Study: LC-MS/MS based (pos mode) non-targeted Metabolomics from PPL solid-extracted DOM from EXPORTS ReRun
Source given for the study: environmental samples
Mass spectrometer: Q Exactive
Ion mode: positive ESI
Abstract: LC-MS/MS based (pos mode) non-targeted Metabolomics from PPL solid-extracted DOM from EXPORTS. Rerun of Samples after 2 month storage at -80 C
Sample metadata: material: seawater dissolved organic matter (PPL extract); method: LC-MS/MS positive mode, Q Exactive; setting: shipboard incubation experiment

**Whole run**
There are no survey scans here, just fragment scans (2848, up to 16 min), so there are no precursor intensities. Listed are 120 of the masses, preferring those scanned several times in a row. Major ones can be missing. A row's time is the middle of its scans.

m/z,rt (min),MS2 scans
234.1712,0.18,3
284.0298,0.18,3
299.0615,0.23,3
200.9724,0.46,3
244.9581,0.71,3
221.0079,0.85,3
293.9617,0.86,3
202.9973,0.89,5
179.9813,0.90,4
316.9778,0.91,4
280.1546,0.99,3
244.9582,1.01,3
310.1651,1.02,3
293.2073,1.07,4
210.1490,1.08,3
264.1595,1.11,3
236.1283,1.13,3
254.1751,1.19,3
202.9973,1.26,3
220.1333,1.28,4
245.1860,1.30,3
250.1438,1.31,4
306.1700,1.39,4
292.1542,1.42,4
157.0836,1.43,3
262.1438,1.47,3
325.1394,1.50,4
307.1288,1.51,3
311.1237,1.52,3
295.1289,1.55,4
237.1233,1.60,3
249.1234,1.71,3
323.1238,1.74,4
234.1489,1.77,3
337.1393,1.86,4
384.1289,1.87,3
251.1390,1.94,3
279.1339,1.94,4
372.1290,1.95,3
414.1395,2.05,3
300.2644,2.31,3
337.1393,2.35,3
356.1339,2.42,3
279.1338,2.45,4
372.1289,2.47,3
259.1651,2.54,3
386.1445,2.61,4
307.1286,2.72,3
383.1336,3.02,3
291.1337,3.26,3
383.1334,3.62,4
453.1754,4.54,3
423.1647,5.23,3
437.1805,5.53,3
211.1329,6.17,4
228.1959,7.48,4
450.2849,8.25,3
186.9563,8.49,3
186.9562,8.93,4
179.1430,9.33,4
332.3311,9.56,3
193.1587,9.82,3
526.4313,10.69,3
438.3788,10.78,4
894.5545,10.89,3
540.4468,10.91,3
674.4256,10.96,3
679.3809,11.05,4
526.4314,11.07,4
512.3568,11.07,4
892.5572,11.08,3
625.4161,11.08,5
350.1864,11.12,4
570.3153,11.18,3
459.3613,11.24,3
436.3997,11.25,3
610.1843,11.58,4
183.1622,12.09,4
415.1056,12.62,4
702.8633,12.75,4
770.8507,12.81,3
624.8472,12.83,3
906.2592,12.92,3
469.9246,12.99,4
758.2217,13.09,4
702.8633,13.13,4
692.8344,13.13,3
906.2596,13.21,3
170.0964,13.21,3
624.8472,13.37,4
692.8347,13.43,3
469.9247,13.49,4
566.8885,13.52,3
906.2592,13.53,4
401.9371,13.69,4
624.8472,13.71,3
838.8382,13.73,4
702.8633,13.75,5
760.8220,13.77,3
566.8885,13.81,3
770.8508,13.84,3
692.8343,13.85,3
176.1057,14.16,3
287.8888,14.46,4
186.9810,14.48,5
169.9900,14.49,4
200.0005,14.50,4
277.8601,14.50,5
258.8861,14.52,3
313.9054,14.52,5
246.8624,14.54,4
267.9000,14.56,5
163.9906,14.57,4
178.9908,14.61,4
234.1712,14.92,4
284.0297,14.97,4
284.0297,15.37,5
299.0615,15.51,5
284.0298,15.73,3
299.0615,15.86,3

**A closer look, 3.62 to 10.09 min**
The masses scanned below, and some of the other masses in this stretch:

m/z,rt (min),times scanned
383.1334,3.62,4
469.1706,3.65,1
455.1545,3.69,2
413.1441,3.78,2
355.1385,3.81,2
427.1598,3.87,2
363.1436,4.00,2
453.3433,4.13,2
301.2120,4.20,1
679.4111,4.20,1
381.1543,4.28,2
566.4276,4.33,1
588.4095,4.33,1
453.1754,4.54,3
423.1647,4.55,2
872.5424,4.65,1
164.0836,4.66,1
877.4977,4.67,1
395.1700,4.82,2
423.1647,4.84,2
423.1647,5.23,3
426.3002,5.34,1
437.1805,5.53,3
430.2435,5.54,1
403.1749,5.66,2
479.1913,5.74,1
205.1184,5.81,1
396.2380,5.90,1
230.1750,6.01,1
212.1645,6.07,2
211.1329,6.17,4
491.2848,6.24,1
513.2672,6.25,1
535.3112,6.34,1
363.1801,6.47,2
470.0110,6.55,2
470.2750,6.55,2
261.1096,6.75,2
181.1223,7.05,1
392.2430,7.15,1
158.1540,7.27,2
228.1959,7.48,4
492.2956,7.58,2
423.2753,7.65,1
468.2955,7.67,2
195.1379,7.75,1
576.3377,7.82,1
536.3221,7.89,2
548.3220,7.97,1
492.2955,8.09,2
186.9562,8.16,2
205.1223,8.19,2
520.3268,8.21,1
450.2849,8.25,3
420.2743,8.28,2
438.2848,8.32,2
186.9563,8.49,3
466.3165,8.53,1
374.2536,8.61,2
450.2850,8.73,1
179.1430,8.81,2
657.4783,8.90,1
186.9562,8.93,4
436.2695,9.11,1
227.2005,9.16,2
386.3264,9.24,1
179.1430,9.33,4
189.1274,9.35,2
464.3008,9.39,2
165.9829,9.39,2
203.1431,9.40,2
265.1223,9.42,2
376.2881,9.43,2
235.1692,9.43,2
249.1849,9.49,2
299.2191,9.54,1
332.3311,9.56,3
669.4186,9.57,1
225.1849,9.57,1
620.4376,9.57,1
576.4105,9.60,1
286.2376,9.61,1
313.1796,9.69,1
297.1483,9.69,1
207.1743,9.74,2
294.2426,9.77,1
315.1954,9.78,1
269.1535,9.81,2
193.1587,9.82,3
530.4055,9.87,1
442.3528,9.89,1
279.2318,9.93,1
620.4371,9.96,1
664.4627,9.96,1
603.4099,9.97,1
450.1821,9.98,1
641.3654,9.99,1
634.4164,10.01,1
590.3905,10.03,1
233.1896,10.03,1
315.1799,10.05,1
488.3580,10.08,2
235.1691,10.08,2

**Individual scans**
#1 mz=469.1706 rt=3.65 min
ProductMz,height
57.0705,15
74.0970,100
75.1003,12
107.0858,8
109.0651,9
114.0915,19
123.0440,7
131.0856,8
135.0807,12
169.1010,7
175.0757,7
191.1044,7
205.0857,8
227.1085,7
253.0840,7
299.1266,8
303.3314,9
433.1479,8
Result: Fragments with one fitting formula: 169.1010 C13H13+, 135.0807 C9H11O+, 131.0856 C10H11+, 123.0440 C7H7O2+, 114.0915 C6H12NO+, 109.0651 C7H9O+, 107.0858 C8H11+, 74.0970 C4H12N+. No formula scored well. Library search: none.

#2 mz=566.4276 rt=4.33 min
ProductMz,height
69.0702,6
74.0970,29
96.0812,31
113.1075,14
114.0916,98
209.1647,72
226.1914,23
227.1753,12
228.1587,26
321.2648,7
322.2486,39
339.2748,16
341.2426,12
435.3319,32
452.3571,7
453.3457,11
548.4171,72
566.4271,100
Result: [M+H]+ of C30H55N5O5; best candidate, uncertain: O=C1CCCCCNC(=O)CCCCCNC(=O)CCCCCNC(=O)CCCCCNC(=O)CCCCCN1. (p = 0.58).
Peak assignments:
m/z 69.0702 C5H9+
m/z 74.0970 C4H12N+
m/z 96.0812 C6H10N+
m/z 113.1075 C6H13N2+
m/z 114.0916 C6H12NO+
m/z 209.1647 C12H21N2O+
m/z 226.1914 C12H24N3O+
m/z 227.1753 C12H23N2O2+
m/z 322.2486 C18H32N3O2+
m/z 341.2426 C16H31N5O3+•
m/z 548.4171 C30H54N5O4+ loss of H2O
m/z 566.4271 precursor
Chance of each structure for C30H55N5O5 [M+H]+:
O=C1CCCCCNC(=O)CCCCCNC(=O)CCCCCNC(=O)CCCCCNC(=O)CCCCCN1 (58%)
something else (42%)

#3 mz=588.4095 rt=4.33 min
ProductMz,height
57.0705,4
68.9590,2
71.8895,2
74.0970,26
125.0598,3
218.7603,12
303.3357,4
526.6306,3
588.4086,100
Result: Appears at about the same time as scan 2, and the two masses fit one molecule, C30H55N5O5, as [M+H]+ there and [M+Na]+ here. [M+Na]+ of C30H55N5O5; best candidate, uncertain: O=C1CCCCCNC(=O)CCCCCNC(=O)CCCCCNC(=O)CCCCCNC(=O)CCCCCN1. This ion alone may not settle the call. (p = 0.53).
Peak assignments:
m/z 57.0705 C4H9+
m/z 74.0970 C4H12N+
m/z 125.0598 C7H9O2+
m/z 588.4086 precursor

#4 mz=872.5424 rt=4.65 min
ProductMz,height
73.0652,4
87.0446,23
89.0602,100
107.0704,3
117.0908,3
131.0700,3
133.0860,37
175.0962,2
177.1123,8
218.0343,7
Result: [M+NH4]+ of C38H78O20, probably OCCOCCOCCOCCOCCOCCOCCOCCOCCOCCOCCOCCOCCOCCOCCOCCOCCOCCOCCO. (p = 0.73). Class: Organooxygen compounds.
Peak assignments:
m/z 87.0446 C4H7O2+
m/z 89.0602 C4H9O2+ (piece *CCOCCO)
m/z 133.0860 C6H13O3+ (piece *CCOCCOCCO)
m/z 177.1123 C8H17O4+ (piece *CCOCCOCCOCCO)
Chance of each structure for C38H78O20 [M+NH4]+:
OCCOCCOCCOCCOCCOCCOCCOCCOCCOCCOCCOCCOCCOCCOCCOCCOCCOCCOCCO (73%)
something else (27%)

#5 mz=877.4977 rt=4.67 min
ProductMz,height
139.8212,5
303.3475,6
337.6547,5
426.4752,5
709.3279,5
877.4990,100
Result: Elutes with scan 4, and the two masses fit one molecule, C38H78O20, as [M+NH4]+ there and [M+Na]+ here. So this ion is probably C38H78NaO20+.

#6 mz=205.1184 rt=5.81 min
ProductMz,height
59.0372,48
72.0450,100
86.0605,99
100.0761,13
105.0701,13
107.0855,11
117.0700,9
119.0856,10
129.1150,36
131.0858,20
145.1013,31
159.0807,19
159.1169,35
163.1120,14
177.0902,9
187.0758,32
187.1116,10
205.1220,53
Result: Fragments with one fitting formula: 107.0855 C8H11+, 100.0761 C5H10NO+, 86.0605 C4H8NO+, 72.0450 C3H6NO+. No formula scored well. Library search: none.

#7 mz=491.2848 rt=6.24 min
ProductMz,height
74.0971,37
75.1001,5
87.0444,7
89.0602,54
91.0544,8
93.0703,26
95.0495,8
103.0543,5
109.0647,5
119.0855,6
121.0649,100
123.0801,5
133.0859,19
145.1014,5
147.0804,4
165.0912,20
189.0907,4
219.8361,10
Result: [M+H]+ of C24H42O10, probably OCCOCCOCCOCCOCCOCCOCCOCCOCCOc1ccccc1. (p = 0.72).
Peak assignments:
m/z 87.0444 C4H7O2+
m/z 89.0602 C4H9O2+ (piece *CCOCCO)
m/z 91.0544 C7H7+
m/z 93.0703 C7H9+
m/z 95.0495 C6H7O+ (piece *Oc1ccccc1)
m/z 103.0543 C8H7+
m/z 109.0647 C7H9O+ (piece *COc1ccccc1)
m/z 119.0855 C9H11+
m/z 121.0649 C8H9O+ (piece *CCOc1ccccc1)
m/z 123.0801 C8H11O+ (piece *CCOc1ccccc1)
m/z 133.0859 C6H13O3+ (piece *CCOCCOCCO)
m/z 145.1014 C11H13+
m/z 147.0804 C10H11O+
m/z 165.0912 C10H13O2+ (piece *CCOCCOc1ccccc1)
m/z 189.0907 C12H13O2+
Chance of each structure for C24H42O10 [M+H]+:
OCCOCCOCCOCCOCCOCCOCCOCCOCCOc1ccccc1 (72%)
something else (28%)

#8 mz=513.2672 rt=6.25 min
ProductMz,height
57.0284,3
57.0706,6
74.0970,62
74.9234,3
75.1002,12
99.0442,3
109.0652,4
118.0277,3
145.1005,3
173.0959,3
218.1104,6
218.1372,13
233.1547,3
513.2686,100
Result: Appears at about the same time as scan 7, and the two masses fit one molecule, C24H42O10, as [M+H]+ there and [M+Na]+ here. That would make the ion C24H42NaO10+.

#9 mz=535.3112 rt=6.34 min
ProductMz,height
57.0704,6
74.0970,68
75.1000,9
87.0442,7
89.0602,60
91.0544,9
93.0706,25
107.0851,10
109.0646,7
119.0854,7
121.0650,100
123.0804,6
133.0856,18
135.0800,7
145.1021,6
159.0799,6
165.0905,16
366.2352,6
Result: [M+H]+ of C26H46O11; best candidate, uncertain: OCCOCCOCCOCCOCCOCCOCCOCCOCCOCCOc1ccccc1. (p = 0.67). Class: Phenol ethers.
Peak assignments:
m/z 57.0704 C4H9+
m/z 87.0442 C4H7O2+
m/z 89.0602 C4H9O2+
m/z 91.0544 C7H7+
m/z 93.0706 C7H9+
m/z 107.0851 C8H11+
m/z 109.0646 C7H9O+
m/z 119.0854 C9H11+
m/z 121.0650 C8H9O+
m/z 123.0804 C8H11O+
m/z 133.0856 C6H13O3+
m/z 135.0800 C9H11O+
m/z 145.1021 C11H13+
m/z 159.0799 C11H11O+
m/z 165.0905 C10H13O2+
Chance of each structure for C26H46O11 [M+H]+:
OCCOCCOCCOCCOCCOCCOCCOCCOCCOCCOc1ccccc1 (67%)
something else (33%)

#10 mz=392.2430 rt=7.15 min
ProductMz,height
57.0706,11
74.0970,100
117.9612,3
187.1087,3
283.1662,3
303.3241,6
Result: Best ion formula, uncertain: C22H34NO5+. (p = 0.57).
Peak assignments:
m/z 57.0706 C4H9+
m/z 74.0970 C4H12N+

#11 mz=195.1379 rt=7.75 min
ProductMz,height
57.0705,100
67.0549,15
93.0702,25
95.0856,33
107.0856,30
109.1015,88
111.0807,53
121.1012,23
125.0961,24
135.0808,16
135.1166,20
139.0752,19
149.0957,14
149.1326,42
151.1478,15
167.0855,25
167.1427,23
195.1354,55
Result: Neutral losses: CO to 167.1427, CH2O2 to 149.1326, C4H8 to 139.0752, C2H4O2 to 135.1166. Fragments with one fitting formula: 149.1326 C11H17+, 135.1166 C10H15+, 135.0808 C9H11O+, 125.0961 C8H13O+, 121.1012 C9H13+, 111.0807 C7H11O+, 109.1015 C8H13+, 107.0856 C8H11+, 95.0856 C7H11+, 93.0702 C7H9+. No formula scored well. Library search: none.

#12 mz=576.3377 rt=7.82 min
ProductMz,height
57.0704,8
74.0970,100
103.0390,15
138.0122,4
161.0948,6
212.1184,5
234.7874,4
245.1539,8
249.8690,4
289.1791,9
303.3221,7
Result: Ion formula C28H50NO11+; adduct and structure open. A better scan would help confirm this. (p = 0.93).
Peak assignments:
m/z 57.0704 C4H9+
m/z 103.0390 C4H7O3+
m/z 245.1539 C16H21O2+

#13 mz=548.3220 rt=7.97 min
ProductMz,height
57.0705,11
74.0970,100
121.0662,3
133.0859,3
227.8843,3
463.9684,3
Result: Fragments with one fitting formula: 74.0970 C4H12N+. Ranked ion formulas (unconfirmed): C30H46NO8+, score 0.33. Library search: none.

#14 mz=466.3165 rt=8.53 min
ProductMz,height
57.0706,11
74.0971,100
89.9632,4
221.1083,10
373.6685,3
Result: Best ion formula, uncertain: C26H44NO6+. (p = 0.56).
Peak assignments:
m/z 57.0706 C4H9+
m/z 74.0971 C4H12N+

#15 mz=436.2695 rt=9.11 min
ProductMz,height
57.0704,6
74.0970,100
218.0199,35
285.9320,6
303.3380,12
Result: Fragments with one fitting formula: 74.0970 C4H12N+, 57.0704 C4H9+. No formula scored well. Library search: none.

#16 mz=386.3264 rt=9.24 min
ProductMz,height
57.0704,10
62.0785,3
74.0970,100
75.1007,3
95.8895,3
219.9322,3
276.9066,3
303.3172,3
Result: Best ion formula, uncertain: C22H44NO4+. (p = 0.87).
Peak assignments:
m/z 57.0704 C4H9+
m/z 74.0970 C4H12N+

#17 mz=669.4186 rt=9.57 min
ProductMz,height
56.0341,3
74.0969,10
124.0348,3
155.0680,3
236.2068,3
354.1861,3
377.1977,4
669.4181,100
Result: Ion formula C34H62NaO11+; adduct and structure open. This ion alone may not settle the call.

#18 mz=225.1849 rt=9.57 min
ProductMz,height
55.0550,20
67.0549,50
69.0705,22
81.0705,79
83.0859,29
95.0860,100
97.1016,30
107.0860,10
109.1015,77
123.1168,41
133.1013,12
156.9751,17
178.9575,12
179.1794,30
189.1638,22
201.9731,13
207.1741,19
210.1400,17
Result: Ion formula C14H25O2+; adduct and structure open. (p = 1.00).
Peak assignments:
m/z 55.0550 C4H7+
m/z 67.0549 C5H7+
m/z 69.0705 C5H9+
m/z 81.0705 C6H9+
m/z 83.0859 C6H11+
m/z 95.0860 C7H11+
m/z 97.1016 C7H13+
m/z 107.0860 C8H11+
m/z 109.1015 C8H13+
m/z 123.1168 C9H15+
m/z 179.1794 C13H23+ loss of CH2O2
m/z 189.1638 C14H21+ loss of 2 H2O
m/z 207.1741 C14H23O+ loss of H2O

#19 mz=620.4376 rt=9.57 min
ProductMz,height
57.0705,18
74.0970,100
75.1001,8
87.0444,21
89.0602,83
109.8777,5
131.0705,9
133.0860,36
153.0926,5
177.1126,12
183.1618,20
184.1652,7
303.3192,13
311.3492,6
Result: Fragments with one fitting formula: 133.0860 C6H13O3+, 131.0705 C6H11O3+, 89.0602 C4H9O2+, 87.0444 C4H7O2+, 74.0970 C4H12N+. Possible markers: 133.0860 (polyethylene glycol unit), 89.0602 (polyethylene glycol unit). Ranked ion formulas (unconfirmed): C32H62NO10+, score 0.35. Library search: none.

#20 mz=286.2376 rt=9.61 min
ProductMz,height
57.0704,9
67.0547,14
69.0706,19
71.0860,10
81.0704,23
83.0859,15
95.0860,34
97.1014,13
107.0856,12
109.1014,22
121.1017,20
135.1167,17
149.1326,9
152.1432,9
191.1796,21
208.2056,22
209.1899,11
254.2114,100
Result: Ion C16H32NO3+, likely [M+H]+ of C16H31NO3; structure open. (p = 0.96).
Peak assignments:
m/z 57.0704 C4H9+
m/z 67.0547 C5H7+
m/z 69.0706 C5H9+
m/z 71.0860 C5H11+
m/z 81.0704 C6H9+
m/z 83.0859 C6H11+
m/z 95.0860 C7H11+
m/z 97.1014 C7H13+
m/z 107.0856 C8H11+
m/z 109.1014 C8H13+
m/z 121.1017 C9H13+
m/z 135.1167 C10H15+
m/z 149.1326 C11H17+
m/z 152.1432 C10H18N+
m/z 191.1796 C14H23+
m/z 208.2056 C14H26N+ loss of C2H6O3
m/z 209.1899 C14H25O+ loss of C2H7NO2
m/z 254.2114 C15H28NO2+ loss of CH4O

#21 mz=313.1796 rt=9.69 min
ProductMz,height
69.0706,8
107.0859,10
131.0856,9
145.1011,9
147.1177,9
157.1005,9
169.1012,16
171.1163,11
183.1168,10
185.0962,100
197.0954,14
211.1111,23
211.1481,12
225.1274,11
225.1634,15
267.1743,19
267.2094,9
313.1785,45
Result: Ion formula C20H25O3+; adduct and structure open. (p = 1.00).
Peak assignments:
m/z 69.0706 C5H9+
m/z 107.0859 C8H11+
m/z 131.0856 C10H11+
m/z 145.1011 C11H13+
m/z 147.1177 C11H15+
m/z 157.1005 C12H13+
m/z 169.1012 C13H13+
m/z 171.1163 C13H15+
m/z 183.1168 C14H15+
m/z 185.0962 C13H13O+
m/z 211.1481 C16H19+
m/z 225.1274 C16H17O+ loss of C4H8O2
m/z 225.1634 C17H21+ loss of C3H4O3
m/z 267.1743 C19H23O+ loss of CH2O2
m/z 313.1785 precursor

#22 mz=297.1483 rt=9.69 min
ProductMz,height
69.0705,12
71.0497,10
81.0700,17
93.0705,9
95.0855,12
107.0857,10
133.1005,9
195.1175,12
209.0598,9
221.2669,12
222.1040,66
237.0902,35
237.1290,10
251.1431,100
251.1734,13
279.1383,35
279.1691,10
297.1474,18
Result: Ion formula C19H21O3+; adduct and structure open. (p = 1.00).
Peak assignments:
m/z 69.0705 C5H9+
m/z 71.0497 C4H7O+
m/z 81.0700 C6H9+
m/z 93.0705 C7H9+
m/z 95.0855 C7H11+
m/z 107.0857 C8H11+
m/z 133.1005 C10H13+
m/z 195.1175 C15H15+
m/z 209.0598 C14H9O2+ loss of C5H12O
m/z 222.1040 C16H14O+•
m/z 251.1431 C18H19O+ loss of CH2O2
m/z 279.1383 C19H19O2+ loss of H2O
m/z 297.1474 precursor
Chance of each structure for C19H20O3 [M+H]+:
Cryptotanshinone, CC1COC2=C1C(=O)C(=O)c1c2ccc2c1CCCC2(C)C (23%)
something else (77%)

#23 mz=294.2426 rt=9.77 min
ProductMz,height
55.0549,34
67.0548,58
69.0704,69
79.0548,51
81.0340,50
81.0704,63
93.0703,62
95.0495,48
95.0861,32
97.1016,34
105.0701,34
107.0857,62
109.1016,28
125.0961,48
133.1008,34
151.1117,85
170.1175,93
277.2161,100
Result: Ion formula C18H32NO2+; adduct and structure open. (p = 0.98).
Peak assignments:
m/z 55.0549 C4H7+
m/z 67.0548 C5H7+
m/z 69.0704 C5H9+
m/z 79.0548 C6H7+
m/z 81.0340 C5H5O+
m/z 81.0704 C6H9+
m/z 93.0703 C7H9+
m/z 95.0495 C6H7O+
m/z 95.0861 C7H11+
m/z 97.1016 C7H13+
m/z 105.0701 C8H9+
m/z 107.0857 C8H11+
m/z 109.1016 C8H13+
m/z 125.0961 C8H13O+
m/z 133.1008 C10H13+
m/z 151.1117 C10H15O+
m/z 170.1175 C9H16NO2+
m/z 277.2161 C18H29O2+ loss of NH3

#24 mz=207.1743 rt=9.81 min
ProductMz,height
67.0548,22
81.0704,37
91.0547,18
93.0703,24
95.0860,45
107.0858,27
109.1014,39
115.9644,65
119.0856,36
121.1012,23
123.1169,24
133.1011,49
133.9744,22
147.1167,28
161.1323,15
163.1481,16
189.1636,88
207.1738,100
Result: Ion formula C14H23O+; adduct and structure open. (p = 1.00).
Peak assignments:
m/z 67.0548 C5H7+
m/z 81.0704 C6H9+
m/z 91.0547 C7H7+
m/z 93.0703 C7H9+
m/z 95.0860 C7H11+
m/z 107.0858 C8H11+
m/z 109.1014 C8H13+ loss of C6H10O
m/z 119.0856 C9H11+ loss of C5H12O
m/z 121.1012 C9H13+ loss of C5H10O
m/z 123.1169 C9H15+ loss of C5H8O
m/z 133.1011 C10H13+ loss of C4H10O
m/z 147.1167 C11H15+ loss of C3H8O
m/z 161.1323 C12H17+ loss of C2H6O
m/z 163.1481 C12H19+ loss of C2H4O
m/z 189.1636 C14H21+ loss of H2O
m/z 207.1738 precursor

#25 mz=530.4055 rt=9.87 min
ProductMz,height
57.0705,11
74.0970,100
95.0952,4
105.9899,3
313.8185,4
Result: Best ion formula, uncertain: C26H58NO9+. What was isolated is the M+2 isotope of that ion. (p = 0.59)

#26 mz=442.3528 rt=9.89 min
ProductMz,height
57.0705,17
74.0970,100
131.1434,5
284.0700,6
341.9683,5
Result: Ion formula C25H48NO5+; adduct and structure open. (p = 0.90).
Peak assignments:
m/z 57.0705 C4H9+
m/z 74.0970 C4H12N+
m/z 131.1434 C8H19O+

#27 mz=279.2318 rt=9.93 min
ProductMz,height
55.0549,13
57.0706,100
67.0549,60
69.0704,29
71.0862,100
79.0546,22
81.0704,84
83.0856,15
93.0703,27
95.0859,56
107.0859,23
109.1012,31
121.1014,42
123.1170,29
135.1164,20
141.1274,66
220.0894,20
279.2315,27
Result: Ion formula C18H31O2+; adduct and structure open. (p = 1.00).
Peak assignments:
m/z 55.0549 C4H7+
m/z 57.0706 C4H9+
m/z 67.0549 C5H7+
m/z 69.0704 C5H9+
m/z 71.0862 C5H11+
m/z 79.0546 C6H7+
m/z 81.0704 C6H9+
m/z 83.0856 C6H11+
m/z 93.0703 C7H9+
m/z 95.0859 C7H11+
m/z 107.0859 C8H11+
m/z 109.1012 C8H13+
m/z 121.1014 C9H13+
m/z 123.1170 C9H15+
m/z 135.1164 C10H15+
m/z 141.1274 C9H17O+
m/z 279.2315 precursor

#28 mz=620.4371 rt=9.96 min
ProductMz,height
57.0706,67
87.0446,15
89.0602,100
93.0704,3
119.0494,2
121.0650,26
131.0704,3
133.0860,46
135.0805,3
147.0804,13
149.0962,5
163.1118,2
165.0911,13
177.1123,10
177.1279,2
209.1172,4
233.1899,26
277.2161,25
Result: Ion C32H62NO10+, likely [M+NH4]+ of C32H58O10; structure open. (p = 0.99).
Peak assignments:
m/z 57.0706 C4H9+
m/z 87.0446 C4H7O2+
m/z 89.0602 C4H9O2+
m/z 121.0650 C8H9O+
m/z 133.0860 C6H13O3+
m/z 147.0804 C10H11O+
m/z 149.0962 C10H13O+
m/z 165.0911 C10H13O2+
m/z 177.1123 C8H17O4+
m/z 233.1899 C16H25O+
m/z 277.2161 C18H29O2+
Chance of each structure for C32H58O10 [M+NH4]+:
Igepal CA, CC(C)(C)CC(C)(C)c1ccc(OCCOCCOCCOCCOCCOCCOCCOCCOCCO)cc1 (48%)
CCCCCCCCc1ccc(OCCOCCOCCOCCOCCOCCOCCOCCOCCO)cc1 (10%)
something else (42%)

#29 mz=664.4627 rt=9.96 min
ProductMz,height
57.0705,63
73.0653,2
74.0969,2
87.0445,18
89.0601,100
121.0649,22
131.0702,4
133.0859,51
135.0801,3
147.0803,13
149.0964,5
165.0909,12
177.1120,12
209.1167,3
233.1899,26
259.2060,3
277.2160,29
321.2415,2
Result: Ion C34H66NO11+, likely [M+NH4]+ of C34H62O11; structure open. (p = 0.99).
Peak assignments:
m/z 57.0705 C4H9+
m/z 87.0445 C4H7O2+
m/z 89.0601 C4H9O2+
m/z 121.0649 C8H9O+
m/z 131.0702 C6H11O3+
m/z 133.0859 C6H13O3+
m/z 147.0803 C10H11O+
m/z 149.0964 C10H13O+
m/z 165.0909 C10H13O2+
m/z 177.1120 C8H17O4+
m/z 233.1899 C16H25O+
m/z 277.2160 C18H29O2+
Chance of each structure for C34H62O11 [M+NH4]+:
Oxtoxynol-10, CC(C)(C)CC(C)(C)c1ccc(OCCOCCOCCOCCOCCOCCOCCOCCOCCOCCO)cc1 (48%)
CCCCCCCCc1ccc(OCCOCCOCCOCCOCCOCCOCCOCCOCCOCCO)cc1 (10%)
something else (42%)

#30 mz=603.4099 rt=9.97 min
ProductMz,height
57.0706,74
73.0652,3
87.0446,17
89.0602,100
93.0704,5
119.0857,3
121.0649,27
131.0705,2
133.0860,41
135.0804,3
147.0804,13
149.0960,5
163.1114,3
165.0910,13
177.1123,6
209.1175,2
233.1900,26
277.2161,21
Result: Elutes with scan 28, and together they fit one molecule, C32H58O10, as [M+NH4]+ there and [M+H]+ here. [M+H]+ of C32H58O10; best candidate, uncertain: Igepal CA, CC(C)(C)CC(C)(C)c1ccc(OCCOCCOCCOCCOCCOCCOCCOCCOCCO)cc1. (p = 0.58). Class: Benzene and substituted derivatives.
Peak assignments:
m/z 57.0706 C4H9+
m/z 87.0446 C4H7O2+
m/z 89.0602 C4H9O2+
m/z 93.0704 C7H9+
m/z 121.0649 C8H9O+
m/z 133.0860 C6H13O3+
m/z 147.0804 C10H11O+
m/z 149.0960 C10H13O+
m/z 165.0910 C10H13O2+
m/z 177.1123 C8H17O4+
m/z 233.1900 C16H25O+
m/z 277.2161 C18H29O2+
Chance of each structure for C32H58O10 [M+H]+:
Igepal CA, CC(C)(C)CC(C)(C)c1ccc(OCCOCCOCCOCCOCCOCCOCCOCCOCCO)cc1 (58%)
something else (42%)

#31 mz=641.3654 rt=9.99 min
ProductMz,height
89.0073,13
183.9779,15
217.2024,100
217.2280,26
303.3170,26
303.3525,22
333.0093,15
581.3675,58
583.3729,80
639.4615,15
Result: Appears at about the same time as scan 30, and the two masses fit one molecule, C32H58O10, as [M+H]+ there and [M+K]+ here. That would make the ion C32H58KO10+.

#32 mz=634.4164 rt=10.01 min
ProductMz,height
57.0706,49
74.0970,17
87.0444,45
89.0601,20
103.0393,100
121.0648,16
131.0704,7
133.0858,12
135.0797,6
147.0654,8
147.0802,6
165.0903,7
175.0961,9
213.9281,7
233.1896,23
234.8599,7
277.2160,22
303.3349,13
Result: Ion C32H60NO11+, likely [M+NH4]+ of C32H56O11; structure open. (p = 0.96). Class: Benzene and substituted derivatives.
Peak assignments:
m/z 57.0706 C4H9+
m/z 87.0444 C4H7O2+
m/z 89.0601 C4H9O2+
m/z 103.0393 C4H7O3+
m/z 121.0648 C8H9O+
m/z 131.0704 C6H11O3+
m/z 133.0858 C6H13O3+
m/z 135.0797 C9H11O+
m/z 147.0654 C6H11O4+
m/z 147.0802 C10H11O+
m/z 165.0903 C10H13O2+
m/z 175.0961 C8H15O4+
m/z 233.1896 C16H25O+
m/z 277.2160 C18H29O2+
Chance of each structure for C32H56O11 [M+NH4]+:
CC(C)(C)CC(C)(C)c1ccc(OCCOCCOCCOCCOCCOCCOCCOCCOCC(=O)O)cc1 (in silico) (9%)
CCCCCCCCc1ccccc1OCCOCCOCCOCCOCCOCCOCCOCCOCC(=O)O (6%)
CCCCCCCCc1ccc(OCCOCCOCCOCCOCCOCCOCCOCCOCC(=O)O)cc1 (3%)
something else (82%)

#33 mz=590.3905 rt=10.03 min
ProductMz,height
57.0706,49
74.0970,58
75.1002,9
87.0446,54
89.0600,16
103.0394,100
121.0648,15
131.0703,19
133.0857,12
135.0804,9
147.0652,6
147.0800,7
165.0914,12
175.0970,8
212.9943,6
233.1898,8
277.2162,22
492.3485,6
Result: Ion formula C30H56NO10+; adduct and structure open. (p = 0.95). Class: Benzene and substituted derivatives.
Peak assignments:
m/z 57.0706 C4H9+
m/z 87.0446 C4H7O2+
m/z 89.0600 C4H9O2+
m/z 103.0394 C4H7O3+
m/z 121.0648 C8H9O+
m/z 131.0703 C6H11O3+
m/z 133.0857 C6H13O3+
m/z 135.0804 C9H11O+
m/z 147.0652 C6H11O4+
m/z 147.0800 C10H11O+
m/z 165.0914 C10H13O2+
m/z 175.0970 C8H15O4+
m/z 233.1898 C16H25O+
m/z 277.2162 C18H29O2+

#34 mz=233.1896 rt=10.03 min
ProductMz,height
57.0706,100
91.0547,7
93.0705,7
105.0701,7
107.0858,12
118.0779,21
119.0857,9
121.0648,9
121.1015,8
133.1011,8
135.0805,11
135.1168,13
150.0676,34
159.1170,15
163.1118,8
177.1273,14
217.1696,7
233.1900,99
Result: Ion formula C16H25O+; adduct and structure open. (p = 1.00).
Peak assignments:
m/z 57.0706 C4H9+
m/z 91.0547 C7H7+
m/z 93.0705 C7H9+
m/z 105.0701 C8H9+
m/z 107.0858 C8H11+
m/z 118.0779 C9H10+•
m/z 119.0857 C9H11+
m/z 121.0648 C8H9O+
m/z 121.1015 C9H13+
m/z 133.1011 C10H13+
m/z 135.0805 C9H11O+ loss of C7H14
m/z 135.1168 C10H15+ loss of C6H10O
m/z 159.1170 C12H15+ loss of C4H10O
m/z 163.1118 C11H15O+ loss of C5H10
m/z 177.1273 C12H17O+ loss of C4H8
m/z 233.1900 precursor

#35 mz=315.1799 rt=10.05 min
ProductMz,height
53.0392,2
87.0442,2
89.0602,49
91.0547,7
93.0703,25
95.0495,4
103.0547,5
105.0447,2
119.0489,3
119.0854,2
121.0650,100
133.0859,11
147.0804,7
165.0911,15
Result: Ion formula C16H27O6+; adduct and structure open. (p = 1.00). Class: Phenol ethers. Possibly formed in the source.
Peak assignments:
m/z 89.0602 C4H9O2+
m/z 91.0547 C7H7+
m/z 93.0703 C7H9+
m/z 95.0495 C6H7O+
m/z 103.0547 C8H7+
m/z 121.0650 C8H9O+
m/z 133.0859 C6H13O3+
m/z 147.0804 C10H11O+
m/z 165.0911 C10H13O2+

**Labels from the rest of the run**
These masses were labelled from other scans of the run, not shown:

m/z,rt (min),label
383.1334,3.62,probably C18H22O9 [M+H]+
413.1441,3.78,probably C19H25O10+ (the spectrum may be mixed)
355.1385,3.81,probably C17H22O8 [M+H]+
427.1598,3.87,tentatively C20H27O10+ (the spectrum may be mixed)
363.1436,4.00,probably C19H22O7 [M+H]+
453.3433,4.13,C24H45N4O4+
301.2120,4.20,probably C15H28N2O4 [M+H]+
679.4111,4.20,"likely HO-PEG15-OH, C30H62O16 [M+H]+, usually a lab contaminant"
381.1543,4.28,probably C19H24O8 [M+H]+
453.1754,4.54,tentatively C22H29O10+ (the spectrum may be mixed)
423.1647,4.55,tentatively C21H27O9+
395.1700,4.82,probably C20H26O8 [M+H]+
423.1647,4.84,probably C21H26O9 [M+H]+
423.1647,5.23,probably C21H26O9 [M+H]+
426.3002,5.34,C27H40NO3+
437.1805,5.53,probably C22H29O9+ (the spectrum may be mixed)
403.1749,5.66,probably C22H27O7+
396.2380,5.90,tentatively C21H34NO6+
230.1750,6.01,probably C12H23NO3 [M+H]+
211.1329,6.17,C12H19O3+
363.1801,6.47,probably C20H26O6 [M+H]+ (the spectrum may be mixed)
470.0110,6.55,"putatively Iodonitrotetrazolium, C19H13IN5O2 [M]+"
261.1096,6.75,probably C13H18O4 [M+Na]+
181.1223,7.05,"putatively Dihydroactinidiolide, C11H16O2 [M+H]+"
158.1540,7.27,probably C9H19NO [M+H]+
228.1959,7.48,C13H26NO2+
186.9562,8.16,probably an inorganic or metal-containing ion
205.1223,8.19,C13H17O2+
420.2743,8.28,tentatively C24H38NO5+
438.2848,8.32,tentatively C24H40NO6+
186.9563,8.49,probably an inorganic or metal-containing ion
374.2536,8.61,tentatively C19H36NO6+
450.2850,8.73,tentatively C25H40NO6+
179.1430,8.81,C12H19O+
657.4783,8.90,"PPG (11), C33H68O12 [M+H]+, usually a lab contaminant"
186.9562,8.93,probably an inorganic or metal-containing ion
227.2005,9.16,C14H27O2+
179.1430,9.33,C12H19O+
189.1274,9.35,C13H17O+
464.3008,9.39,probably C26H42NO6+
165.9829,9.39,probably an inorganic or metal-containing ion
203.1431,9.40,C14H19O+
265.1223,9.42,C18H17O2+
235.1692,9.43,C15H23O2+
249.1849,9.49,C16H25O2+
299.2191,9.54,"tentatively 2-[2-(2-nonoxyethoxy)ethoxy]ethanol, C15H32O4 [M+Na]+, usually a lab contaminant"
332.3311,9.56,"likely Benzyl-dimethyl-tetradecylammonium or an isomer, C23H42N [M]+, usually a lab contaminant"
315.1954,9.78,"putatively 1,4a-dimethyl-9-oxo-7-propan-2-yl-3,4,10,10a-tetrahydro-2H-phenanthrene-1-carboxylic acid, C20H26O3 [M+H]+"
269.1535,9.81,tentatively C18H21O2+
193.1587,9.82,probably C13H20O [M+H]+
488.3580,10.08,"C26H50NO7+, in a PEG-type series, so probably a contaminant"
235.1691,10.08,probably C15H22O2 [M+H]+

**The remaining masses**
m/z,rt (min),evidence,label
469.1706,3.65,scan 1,unassigned
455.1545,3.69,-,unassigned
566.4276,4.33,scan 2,"tentatively O=C1CCCCCNC(=O)CCCCCNC(=O)CCCCCNC(=O)CCCCCNC(=O)CCCCCN1, C30H55N5O5 [M+H]+, usually a lab contaminant"
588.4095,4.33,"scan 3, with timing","probably [M+Na]+ of the molecule that gives 566.4276 (C30H55N5O5), usually a lab contaminant"
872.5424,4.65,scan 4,"likely OCCOCCOCCOCCOCCOCCOCCOCCOCCOCCOCCOCCOCCOCCOCCOCCOCCOCCOCCO, C38H78O20 [M+NH4]+, usually a lab contaminant"
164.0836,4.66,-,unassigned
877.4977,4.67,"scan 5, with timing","probably [M+Na]+ of the molecule that gives 872.5424 (C38H78O20), usually a lab contaminant"
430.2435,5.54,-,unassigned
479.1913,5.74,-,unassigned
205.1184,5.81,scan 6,unassigned
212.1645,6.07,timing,probably [M+H-H2O]+ of the molecule that gives 230.1750 (C12H23NO3)
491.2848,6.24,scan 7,"likely OCCOCCOCCOCCOCCOCCOCCOCCOCCOc1ccccc1, C24H42O10 [M+H]+, usually a lab contaminant"
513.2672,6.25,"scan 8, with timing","probably [M+Na]+ of the molecule that gives 491.2848 (likely OCCOCCOCCOCCOCCOCCOCCOCCOCCOc1ccccc1), usually a lab contaminant"
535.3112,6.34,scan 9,"tentatively OCCOCCOCCOCCOCCOCCOCCOCCOCCOCCOc1ccccc1, C26H46O11 [M+H]+, usually a lab contaminant"
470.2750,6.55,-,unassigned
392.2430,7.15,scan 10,tentatively C22H34NO5+
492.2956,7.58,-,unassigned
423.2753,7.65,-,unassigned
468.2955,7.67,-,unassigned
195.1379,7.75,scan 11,unassigned
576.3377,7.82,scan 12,probably C28H50NO11+
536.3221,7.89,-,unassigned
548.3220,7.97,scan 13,unassigned
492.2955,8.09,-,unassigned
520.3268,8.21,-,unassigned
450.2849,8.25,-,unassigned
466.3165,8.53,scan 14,tentatively C26H44NO6+
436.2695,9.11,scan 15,unassigned
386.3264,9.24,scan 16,tentatively C22H44NO4+
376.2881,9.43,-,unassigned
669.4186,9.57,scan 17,probably C34H62NaO11+
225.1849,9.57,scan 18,C14H25O2+
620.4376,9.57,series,"probably an ethoxylated polymer, in a series with steps of C2H4O"
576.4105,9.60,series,"probably an ethoxylated polymer, in a series with steps of C2H4O"
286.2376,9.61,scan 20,probably C16H31NO3 [M+H]+
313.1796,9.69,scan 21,C20H25O3+
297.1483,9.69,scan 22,C19H21O3+
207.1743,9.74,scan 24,C14H23O+
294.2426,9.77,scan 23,C18H32NO2+
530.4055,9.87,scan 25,perhaps an isotope peak of C26H58NO9+
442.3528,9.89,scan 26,C25H48NO5+
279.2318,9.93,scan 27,C18H31O2+
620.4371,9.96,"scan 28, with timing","probably [M+NH4]+ of the molecule that gives 603.4099 (tentatively Igepal CA), usually a lab contaminant"
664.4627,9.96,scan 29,"probably C34H62O11 [M+NH4]+, in a PEG-type series, so probably a contaminant"
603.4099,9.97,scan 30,"tentatively Igepal CA, C32H58O10 [M+H]+, usually a lab contaminant"
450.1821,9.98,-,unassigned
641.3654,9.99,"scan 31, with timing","probably [M+K]+ of the molecule that gives 603.4099 (tentatively Igepal CA), usually a lab contaminant"
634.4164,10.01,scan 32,probably C32H56O11 [M+NH4]+
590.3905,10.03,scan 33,C30H56NO10+
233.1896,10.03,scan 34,C16H25O+
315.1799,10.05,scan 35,C16H27O6+

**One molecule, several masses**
- At 4.33 min, 2 masses probably come from one molecule, tentatively O=C1CCCCCNC(=O)CCCCCNC(=O)CCCCCNC(=O)CCCCCNC(=O)CCCCCN1 (C30H55N5O5), usually a lab contaminant: 566.4276 [M+H]+ and 588.4095 [M+Na]+.
- At 4.65 min, 2 masses probably come from one molecule, likely OCCOCCOCCOCCOCCOCCOCCOCCOCCOCCOCCOCCOCCOCCOCCOCCOCCOCCOCCO (C38H78O20), usually a lab contaminant: 872.5424 [M+NH4]+ and 877.4977 [M+Na]+.
- At 6.01 min, 2 masses probably come from one molecule, C12H23NO3: 230.1750 [M+H]+ and 212.1645 [M+H-H2O]+.
- At 6.24 min, 2 masses probably come from one molecule, likely OCCOCCOCCOCCOCCOCCOCCOCCOCCOc1ccccc1 (C24H42O10), usually a lab contaminant: 491.2848 [M+H]+ and 513.2672 [M+Na]+.
- At 9.97 min, 3 masses probably come from one molecule, tentatively Igepal CA (C32H58O10), usually a lab contaminant: 603.4099 [M+H]+, 620.4371 [M+NH4]+ and 641.3654 [M+K]+.